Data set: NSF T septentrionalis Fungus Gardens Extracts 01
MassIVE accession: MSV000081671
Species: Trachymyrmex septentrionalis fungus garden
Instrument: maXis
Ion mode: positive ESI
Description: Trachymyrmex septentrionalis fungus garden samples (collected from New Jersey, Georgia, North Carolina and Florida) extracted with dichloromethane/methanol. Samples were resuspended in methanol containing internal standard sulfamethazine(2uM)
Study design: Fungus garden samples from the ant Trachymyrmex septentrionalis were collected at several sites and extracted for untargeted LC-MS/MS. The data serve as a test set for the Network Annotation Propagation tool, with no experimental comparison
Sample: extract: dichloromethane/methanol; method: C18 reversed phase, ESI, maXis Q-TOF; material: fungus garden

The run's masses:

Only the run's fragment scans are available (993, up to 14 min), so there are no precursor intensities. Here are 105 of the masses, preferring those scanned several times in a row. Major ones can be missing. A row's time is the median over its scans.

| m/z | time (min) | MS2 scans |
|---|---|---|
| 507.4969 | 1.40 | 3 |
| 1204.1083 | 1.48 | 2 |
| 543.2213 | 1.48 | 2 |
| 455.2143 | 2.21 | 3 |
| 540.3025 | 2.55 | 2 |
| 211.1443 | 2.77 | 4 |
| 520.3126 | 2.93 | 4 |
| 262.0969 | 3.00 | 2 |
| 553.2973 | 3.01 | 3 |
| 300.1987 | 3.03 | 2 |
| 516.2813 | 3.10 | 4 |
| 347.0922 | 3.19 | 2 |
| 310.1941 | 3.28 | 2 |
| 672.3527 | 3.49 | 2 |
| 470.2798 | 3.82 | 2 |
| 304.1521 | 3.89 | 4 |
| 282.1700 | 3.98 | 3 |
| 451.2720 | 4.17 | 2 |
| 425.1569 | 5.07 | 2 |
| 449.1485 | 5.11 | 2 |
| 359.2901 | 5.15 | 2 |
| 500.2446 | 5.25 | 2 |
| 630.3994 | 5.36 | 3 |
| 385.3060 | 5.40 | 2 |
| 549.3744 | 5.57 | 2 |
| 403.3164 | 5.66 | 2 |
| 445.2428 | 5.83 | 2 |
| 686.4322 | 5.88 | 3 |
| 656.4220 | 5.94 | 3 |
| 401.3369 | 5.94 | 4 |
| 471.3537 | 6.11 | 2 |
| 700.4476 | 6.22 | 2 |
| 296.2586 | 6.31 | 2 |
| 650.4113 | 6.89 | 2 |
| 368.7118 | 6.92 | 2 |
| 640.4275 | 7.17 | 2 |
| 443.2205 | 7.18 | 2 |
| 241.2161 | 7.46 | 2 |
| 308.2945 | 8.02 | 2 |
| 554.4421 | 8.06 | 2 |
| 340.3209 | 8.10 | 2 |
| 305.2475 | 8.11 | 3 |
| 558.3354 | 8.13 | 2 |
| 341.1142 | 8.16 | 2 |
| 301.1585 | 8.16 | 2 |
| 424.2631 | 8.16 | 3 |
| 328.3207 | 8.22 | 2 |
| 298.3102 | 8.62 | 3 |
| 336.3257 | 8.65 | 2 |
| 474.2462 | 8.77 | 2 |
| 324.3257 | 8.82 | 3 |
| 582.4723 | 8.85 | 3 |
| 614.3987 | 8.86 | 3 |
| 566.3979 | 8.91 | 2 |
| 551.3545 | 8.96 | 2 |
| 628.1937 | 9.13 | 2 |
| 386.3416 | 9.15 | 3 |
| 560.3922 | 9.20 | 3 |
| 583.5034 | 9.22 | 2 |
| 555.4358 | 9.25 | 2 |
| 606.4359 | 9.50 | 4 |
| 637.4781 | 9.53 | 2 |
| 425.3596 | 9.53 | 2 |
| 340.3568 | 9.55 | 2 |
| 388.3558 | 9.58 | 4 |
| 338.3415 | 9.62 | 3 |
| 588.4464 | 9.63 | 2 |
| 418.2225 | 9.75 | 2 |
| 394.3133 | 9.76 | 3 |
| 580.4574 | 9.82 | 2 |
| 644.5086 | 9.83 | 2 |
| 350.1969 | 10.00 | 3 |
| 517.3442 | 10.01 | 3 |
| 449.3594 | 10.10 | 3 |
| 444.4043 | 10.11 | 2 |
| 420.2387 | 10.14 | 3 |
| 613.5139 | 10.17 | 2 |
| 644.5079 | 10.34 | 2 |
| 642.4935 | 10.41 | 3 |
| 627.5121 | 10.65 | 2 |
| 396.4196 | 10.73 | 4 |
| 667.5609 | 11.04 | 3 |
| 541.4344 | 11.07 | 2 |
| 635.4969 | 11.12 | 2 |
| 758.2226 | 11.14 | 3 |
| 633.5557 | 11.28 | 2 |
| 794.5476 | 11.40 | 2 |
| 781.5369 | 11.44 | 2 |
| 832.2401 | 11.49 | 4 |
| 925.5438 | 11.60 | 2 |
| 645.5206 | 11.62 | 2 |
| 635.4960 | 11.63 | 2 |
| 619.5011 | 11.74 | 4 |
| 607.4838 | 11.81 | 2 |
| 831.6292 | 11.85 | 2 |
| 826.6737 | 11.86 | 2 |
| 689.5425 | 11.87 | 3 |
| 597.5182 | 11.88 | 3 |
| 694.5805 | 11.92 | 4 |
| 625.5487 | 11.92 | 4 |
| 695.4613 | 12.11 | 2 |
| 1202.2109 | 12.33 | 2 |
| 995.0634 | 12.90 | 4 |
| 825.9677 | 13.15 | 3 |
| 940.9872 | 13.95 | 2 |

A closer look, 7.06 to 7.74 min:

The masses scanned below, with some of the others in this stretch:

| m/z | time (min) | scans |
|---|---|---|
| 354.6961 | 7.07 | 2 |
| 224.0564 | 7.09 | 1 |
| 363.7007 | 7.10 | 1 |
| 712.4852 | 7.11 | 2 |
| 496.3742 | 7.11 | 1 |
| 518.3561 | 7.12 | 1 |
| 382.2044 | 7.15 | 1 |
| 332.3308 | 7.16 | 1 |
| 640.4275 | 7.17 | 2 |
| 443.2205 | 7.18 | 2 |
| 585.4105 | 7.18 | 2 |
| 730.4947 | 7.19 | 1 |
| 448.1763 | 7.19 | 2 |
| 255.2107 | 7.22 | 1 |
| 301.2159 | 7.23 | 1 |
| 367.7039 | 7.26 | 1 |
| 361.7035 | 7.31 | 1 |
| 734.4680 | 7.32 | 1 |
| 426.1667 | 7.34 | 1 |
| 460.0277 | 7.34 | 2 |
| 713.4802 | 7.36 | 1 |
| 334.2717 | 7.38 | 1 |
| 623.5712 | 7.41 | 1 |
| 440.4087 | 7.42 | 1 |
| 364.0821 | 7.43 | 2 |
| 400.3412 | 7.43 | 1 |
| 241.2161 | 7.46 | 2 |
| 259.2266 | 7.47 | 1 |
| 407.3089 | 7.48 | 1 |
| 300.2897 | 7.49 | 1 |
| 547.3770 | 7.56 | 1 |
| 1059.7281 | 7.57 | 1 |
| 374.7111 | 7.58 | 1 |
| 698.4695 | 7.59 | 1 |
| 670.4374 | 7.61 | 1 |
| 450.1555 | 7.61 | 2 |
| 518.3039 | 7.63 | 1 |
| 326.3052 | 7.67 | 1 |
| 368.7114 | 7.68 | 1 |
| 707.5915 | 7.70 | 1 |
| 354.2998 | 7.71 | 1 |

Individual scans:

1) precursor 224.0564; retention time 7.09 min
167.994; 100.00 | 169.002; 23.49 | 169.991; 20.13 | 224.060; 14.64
Likely formula C11H13NS2 ([M+H]+, ion C11H14NS2+). Confidence 0.89. Likely class: Benzothiazoles. This scan alone may not settle the call.
Assigned peaks:
167.994 C7H6NS2+ (C4H8 lost)
169.002 C7H7NS2+•
Chance of each structure for C11H13NS2 [M+H]+:
2-tert-butylsulfanyl-1,3-benzothiazole, CC(C)(C)Sc1nc2ccccc2s1 17%
Butylcaptax, CCCCSc1nc2ccccc2s1 5%
2-butan-2-ylsulfanyl-1,3-benzothiazole, CCC(C)Sc1nc2ccccc2s1 3%
other 75%

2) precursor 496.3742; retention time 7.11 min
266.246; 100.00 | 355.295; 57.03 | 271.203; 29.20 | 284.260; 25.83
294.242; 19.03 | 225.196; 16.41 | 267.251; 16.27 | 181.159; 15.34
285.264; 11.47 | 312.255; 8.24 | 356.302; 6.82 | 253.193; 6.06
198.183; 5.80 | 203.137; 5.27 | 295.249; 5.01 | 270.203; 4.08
Likely formula C27H49N3O5 ([M+H]+, ion C27H50N3O5+). Confidence 0.97. Likely class: Peptidomimetics.
Assigned peaks:
181.159 C12H21O+
225.196 C13H25N2O+
266.246 C17H32NO+
271.203 C17H25N3+•
284.260 C17H34NO2+
294.242 C18H32NO2+
355.295 C20H39N2O3+ (C7H11NO2 lost)

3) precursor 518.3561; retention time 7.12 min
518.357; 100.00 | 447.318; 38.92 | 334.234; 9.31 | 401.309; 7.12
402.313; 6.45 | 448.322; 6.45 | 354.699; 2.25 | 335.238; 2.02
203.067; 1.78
Comes out with scan 2, and the two masses fit one molecule, C27H49N3O5, as [M+H]+ there and [M+Na]+ here. That would make the ion C27H49N3NaO5+.
Assigned peaks:
402.313 C26H42O3+•
447.318 C24H44N2NaO4+ (C3H5NO lost)
518.357 C27H49N3NaO5+ precursor

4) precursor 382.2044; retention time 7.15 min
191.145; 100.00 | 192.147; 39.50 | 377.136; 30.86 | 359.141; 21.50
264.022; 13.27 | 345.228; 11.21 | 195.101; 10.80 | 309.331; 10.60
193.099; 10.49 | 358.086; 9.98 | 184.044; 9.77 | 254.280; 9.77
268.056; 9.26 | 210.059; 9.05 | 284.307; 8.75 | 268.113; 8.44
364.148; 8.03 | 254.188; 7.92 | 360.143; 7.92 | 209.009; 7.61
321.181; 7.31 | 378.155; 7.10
Ion formula probably C20H32NO4S+. This scan alone may not settle the call.

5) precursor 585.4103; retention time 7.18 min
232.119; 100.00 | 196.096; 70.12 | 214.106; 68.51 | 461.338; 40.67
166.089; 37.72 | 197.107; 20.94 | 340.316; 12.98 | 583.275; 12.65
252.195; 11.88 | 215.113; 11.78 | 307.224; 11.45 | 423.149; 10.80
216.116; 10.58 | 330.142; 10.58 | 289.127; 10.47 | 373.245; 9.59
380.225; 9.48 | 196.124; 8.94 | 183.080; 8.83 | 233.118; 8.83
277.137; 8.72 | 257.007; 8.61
Ion formula probably C31H57N2O8+. Confidence 0.79.
Assigned peaks:
183.080 C13H11O+
196.096 C10H14NO3+
197.107 C13H13N2+
214.106 C10H16NO4+
232.119 C13H16N2O2+•
252.195 C15H26NO2+
289.127 C13H21O7+
330.142 C14H22N2O7+•
Chance of each structure for C31H56N2O8 [M+H]+:
N-Butylglucosamine ester derivative A, CCCCCCCCC=CCCCCCC(=O)NC(C(=O)OC1OC(CO)C(O)C(O)C1NC(=O)CCC)C(C)C 13%
CCCCCCCC=CCCCCCCC(=O)NC(C(=O)OC1OC(CO)C(O)C(O)C1NC(=O)CCC)C(C)C 8%
CCCCCCC=CCCCCCCCC(=O)NC(C(=O)OC1OC(CO)C(O)C(O)C1NC(=O)CCC)C(C)C 7%
other 72%

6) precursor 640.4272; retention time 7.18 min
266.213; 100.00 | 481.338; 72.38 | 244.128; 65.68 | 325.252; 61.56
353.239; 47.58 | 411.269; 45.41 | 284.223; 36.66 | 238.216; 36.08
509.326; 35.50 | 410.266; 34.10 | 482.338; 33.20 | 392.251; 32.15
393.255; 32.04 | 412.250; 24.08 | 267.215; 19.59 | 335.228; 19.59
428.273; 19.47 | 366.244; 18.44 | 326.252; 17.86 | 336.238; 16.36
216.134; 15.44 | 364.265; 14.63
Ion formula probably C32H58N5O8+. Confidence 0.62.
Assigned peaks:
216.134 C9H18N3O3+
238.216 C15H28NO+
244.128 C10H18N3O4+
284.223 C19H28N2+•
325.252 C23H33O+
335.228 C14H31N4O5+
353.239 C14H33N4O6+
392.251 C16H34N5O6+
410.266 C21H36N3O5+
411.269 C18H39N2O8+
481.338 C25H45N4O5+ (C7H13NO3 lost)
482.338 C29H44N3O3+
509.326 C30H43N3O4+•

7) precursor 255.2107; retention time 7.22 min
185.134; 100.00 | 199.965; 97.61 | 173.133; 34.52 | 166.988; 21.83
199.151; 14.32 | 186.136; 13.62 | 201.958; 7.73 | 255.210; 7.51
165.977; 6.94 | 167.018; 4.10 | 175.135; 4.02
Ion formula probably C19H27+. Possibly formed in the source. Some main peaks are unassigned, so the spectrum may be mixed.

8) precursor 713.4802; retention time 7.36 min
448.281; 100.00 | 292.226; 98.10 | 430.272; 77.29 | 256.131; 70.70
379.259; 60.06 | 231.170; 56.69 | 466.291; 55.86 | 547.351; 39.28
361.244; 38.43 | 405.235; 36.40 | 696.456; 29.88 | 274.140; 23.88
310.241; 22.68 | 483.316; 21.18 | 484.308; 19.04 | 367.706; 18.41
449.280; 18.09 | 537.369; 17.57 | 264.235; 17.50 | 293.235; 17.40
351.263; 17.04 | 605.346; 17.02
Likely formula C35H61N5O9 ([M+NH4]+, ion C35H65N6O9+). Confidence 0.79.
Assigned peaks:
231.170 C11H23N2O3+
274.140 C11H20N3O5+
292.226 C18H30NO2+
293.235 C18H31NO2+•
310.241 C21H30N2+•
351.263 C20H35N2O3+
361.244 C16H33N4O5+
430.272 C26H38O5+•
448.281 C24H38N3O5+
466.291 C24H40N3O6+
537.369 C33H49N2O4+
547.351 C31H49NO7+•
696.456 C35H62N5O9+ (NH3 lost)
Chance of each structure for C35H61N5O9 [M+NH4]+:
Stephensiolide J, CCCCCCCCC=CCCCC(=O)NC1C(=O)NC(CO)C(=O)NC(CO)C(=O)NC(C(C)C)C(=O)NC(C(C)CC)C(=O)OC1C 32%
other 68%

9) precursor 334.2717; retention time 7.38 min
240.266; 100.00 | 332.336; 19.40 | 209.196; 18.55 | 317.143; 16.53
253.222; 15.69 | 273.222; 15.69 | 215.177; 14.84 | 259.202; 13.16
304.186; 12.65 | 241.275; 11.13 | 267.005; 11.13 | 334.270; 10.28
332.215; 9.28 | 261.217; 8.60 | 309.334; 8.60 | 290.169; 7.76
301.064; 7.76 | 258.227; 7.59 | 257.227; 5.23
The ion is C19H37NNaO2+. Another ion of the same compound would help confirm this.

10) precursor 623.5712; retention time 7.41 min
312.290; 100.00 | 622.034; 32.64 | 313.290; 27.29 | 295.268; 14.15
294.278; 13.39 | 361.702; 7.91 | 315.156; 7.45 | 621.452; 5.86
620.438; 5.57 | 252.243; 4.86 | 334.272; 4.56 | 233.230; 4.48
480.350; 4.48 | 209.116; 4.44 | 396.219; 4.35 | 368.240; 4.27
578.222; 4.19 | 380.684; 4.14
Ion formula probably C38H75N2O4+. Confidence 0.86.
Assigned peaks:
209.116 C12H17O3+
294.278 C19H36NO+
312.290 C19H38NO2+

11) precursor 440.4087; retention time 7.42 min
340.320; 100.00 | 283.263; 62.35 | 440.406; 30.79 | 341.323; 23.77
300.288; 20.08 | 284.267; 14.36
Ion formula probably C27H54NO3+. This scan alone may not settle the call. Confidence 0.88.
Assigned peaks:
283.263 C18H35O2+ (C9H19NO lost)
300.288 C18H38NO2+ (C9H16O lost)
340.320 C21H42NO2+ (C6H12O lost)
440.406 C27H54NO3+ precursor

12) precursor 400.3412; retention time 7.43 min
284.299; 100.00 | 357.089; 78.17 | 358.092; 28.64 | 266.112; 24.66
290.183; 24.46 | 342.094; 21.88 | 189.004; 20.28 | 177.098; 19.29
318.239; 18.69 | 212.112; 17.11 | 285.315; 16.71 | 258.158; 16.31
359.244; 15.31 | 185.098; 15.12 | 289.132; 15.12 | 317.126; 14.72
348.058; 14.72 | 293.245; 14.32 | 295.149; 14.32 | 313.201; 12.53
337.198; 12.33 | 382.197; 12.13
Ion formula probably C23H46NO4+. Some main peaks are unassigned, so the spectrum may be mixed.

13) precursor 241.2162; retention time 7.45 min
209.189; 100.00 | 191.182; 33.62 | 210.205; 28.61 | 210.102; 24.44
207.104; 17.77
The ion is C15H29O2+.

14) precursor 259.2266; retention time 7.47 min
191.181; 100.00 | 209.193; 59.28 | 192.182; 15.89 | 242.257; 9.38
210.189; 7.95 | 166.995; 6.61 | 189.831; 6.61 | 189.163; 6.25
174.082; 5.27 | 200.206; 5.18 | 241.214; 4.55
The ion is C15H31O3+. This scan alone may not settle the call. Some main peaks are unassigned, so the spectrum may be mixed.

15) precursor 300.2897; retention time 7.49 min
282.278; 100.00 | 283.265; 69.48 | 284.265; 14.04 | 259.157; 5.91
The ion is C18H38NO2+. This scan alone may not settle the call. Confidence 0.98.
Assigned peaks:
282.278 C18H36NO+ (H2O lost)

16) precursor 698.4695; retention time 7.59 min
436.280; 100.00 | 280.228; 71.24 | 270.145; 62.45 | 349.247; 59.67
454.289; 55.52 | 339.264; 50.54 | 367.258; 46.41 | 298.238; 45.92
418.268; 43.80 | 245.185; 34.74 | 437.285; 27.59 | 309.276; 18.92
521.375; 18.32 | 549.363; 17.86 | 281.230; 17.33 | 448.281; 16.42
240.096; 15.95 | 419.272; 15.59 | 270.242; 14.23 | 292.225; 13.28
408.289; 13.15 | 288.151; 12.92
Ion formula probably C35H64N5O9+. Confidence 0.54.
Assigned peaks:
245.185 C12H25N2O3+
270.145 C12H20N3O4+
270.242 C16H32NO2+
280.228 C17H30NO2+
298.238 C17H32NO3+
339.264 C19H35N2O3+
367.258 C20H35N2O4+
436.280 C23H38N3O5+
448.281 C24H38N3O5+
454.289 C23H40N3O6+
521.375 C33H49N2O3+
549.363 C29H49N4O6+ (C6H15NO3 lost)

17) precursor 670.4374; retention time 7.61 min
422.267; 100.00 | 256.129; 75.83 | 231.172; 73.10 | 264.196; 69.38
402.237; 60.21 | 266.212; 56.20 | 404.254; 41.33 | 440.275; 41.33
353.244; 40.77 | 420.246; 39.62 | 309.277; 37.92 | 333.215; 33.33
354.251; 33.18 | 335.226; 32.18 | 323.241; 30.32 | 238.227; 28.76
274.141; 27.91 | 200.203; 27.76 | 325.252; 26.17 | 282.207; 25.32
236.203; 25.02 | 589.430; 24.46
Ion formula probably C33H60N5O9+. Confidence 0.57.
Assigned peaks:
231.172 C14H21N3+•
238.227 C14H28N3+
256.129 C11H18N3O4+
264.196 C16H26NO2+
266.212 C16H28NO2+
282.207 C16H28NO3+
325.252 C23H33O+
353.244 C19H33N2O4+
402.237 C19H34N2O7+•
404.254 C22H34N3O4+
420.246 C17H34N5O7+
422.267 C24H38O6+•
440.275 C22H38N3O6+
Chance of each structure for C33H59N5O9 [M+H]+:
Stephensiolide I, CCCCCCCCCCCC(=O)NC1C(=O)NC(CO)C(=O)NC(CO)C(=O)NC(C(C)C)C(=O)NC(C(C)CC)C(=O)OC1C 29%
other 71%

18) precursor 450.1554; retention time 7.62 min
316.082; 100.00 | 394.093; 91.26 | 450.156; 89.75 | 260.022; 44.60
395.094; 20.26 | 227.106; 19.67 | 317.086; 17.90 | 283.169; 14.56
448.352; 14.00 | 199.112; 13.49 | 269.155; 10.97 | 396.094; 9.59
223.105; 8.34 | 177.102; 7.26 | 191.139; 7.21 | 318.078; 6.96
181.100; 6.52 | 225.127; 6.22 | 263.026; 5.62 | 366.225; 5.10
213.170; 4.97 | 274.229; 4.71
Ion formula probably C26H28NO2S2+. Confidence 0.71.
Assigned peaks:
181.100 C14H13+
199.112 C14H15O+
225.127 C16H17O+
227.106 C15H15O2+
283.169 C19H23O2+ (C7H5NS2 lost)
316.082 C17H18NOS2+ (C9H10O lost)
394.093 C22H20NO2S2+ (C4H8 lost)
450.156 C26H28NO2S2+ precursor

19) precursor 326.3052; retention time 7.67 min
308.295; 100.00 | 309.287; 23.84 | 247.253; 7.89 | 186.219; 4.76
The ion is C20H40NO2+. This scan alone may not settle the call. Confidence 0.98.
Assigned peaks:
308.295 C20H38NO+ (H2O lost)

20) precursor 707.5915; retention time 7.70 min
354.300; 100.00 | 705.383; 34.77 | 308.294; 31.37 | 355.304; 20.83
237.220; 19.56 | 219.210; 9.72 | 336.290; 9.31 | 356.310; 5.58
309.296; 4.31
The ion is C42H79N2O6+. Confidence 0.96. Likely class: Carboxylic acids and derivatives.
Assigned peaks:
219.210 C16H27+
237.220 C16H29O+
308.294 C20H38NO+
336.290 C21H38NO2+
354.300 C21H40NO3+

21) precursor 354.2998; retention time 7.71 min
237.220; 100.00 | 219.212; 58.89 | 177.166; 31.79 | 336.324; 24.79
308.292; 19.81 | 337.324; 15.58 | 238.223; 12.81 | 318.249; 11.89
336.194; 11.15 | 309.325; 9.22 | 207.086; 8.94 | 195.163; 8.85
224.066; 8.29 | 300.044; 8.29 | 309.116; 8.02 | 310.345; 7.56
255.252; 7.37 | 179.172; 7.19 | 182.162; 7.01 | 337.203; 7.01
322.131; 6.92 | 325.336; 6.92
The ion is C21H40NO3+.

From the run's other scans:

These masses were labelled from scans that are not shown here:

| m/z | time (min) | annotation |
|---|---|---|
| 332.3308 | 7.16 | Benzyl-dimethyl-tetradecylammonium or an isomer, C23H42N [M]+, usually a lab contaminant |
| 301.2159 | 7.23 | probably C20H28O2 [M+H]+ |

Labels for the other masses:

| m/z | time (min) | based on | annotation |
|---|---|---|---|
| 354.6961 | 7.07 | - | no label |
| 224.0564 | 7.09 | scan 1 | probably C11H13NS2 [M+H]+ |
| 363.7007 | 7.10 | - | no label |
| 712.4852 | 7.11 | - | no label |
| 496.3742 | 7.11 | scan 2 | probably C27H49N3O5 [M+H]+ |
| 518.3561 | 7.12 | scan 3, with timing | probably [M+Na]+ of the molecule that gives 496.3742 (C27H49N3O5) |
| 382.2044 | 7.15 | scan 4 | tentatively C20H32NO4S+ |
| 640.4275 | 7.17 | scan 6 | tentatively C32H58N5O8+ |
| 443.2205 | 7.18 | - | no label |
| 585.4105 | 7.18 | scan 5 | tentatively C31H57N2O8+ |
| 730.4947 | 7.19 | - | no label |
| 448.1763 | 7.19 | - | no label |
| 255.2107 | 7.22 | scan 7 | tentatively C19H27+ (the spectrum may be mixed) |
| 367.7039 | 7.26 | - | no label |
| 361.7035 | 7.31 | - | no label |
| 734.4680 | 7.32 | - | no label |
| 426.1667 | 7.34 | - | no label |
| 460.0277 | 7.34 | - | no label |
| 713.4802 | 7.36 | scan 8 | probably C35H61N5O9 [M+NH4]+ |
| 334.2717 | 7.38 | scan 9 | probably C19H37NNaO2+ |
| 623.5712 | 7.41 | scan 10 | tentatively C38H75N2O4+ |
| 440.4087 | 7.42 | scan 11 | tentatively C27H54NO3+ |
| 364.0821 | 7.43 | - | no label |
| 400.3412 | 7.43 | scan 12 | tentatively C23H46NO4+ (the spectrum may be mixed) |
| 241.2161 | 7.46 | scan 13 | probably C15H29O2+ |
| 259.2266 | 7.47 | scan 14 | probably C15H31O3+ (the spectrum may be mixed) |
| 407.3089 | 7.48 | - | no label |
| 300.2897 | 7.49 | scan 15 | probably C18H38NO2+ |
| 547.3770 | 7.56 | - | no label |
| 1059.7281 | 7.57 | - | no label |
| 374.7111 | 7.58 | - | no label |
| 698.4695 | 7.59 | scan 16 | tentatively C35H64N5O9+ |
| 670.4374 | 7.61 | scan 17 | tentatively C33H60N5O9+ |
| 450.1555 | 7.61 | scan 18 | tentatively C26H28NO2S2+ |
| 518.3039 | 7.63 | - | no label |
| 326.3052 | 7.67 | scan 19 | probably C20H40NO2+ |
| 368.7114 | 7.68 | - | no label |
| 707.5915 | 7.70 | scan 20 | C42H79N2O6+ |
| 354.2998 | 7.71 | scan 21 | probably C21H40NO3+ |

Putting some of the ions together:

- At 7.11 min, 2 masses probably come from one molecule, C27H49N3O5: 496.3742 [M+H]+ and 518.3561 [M+Na]+.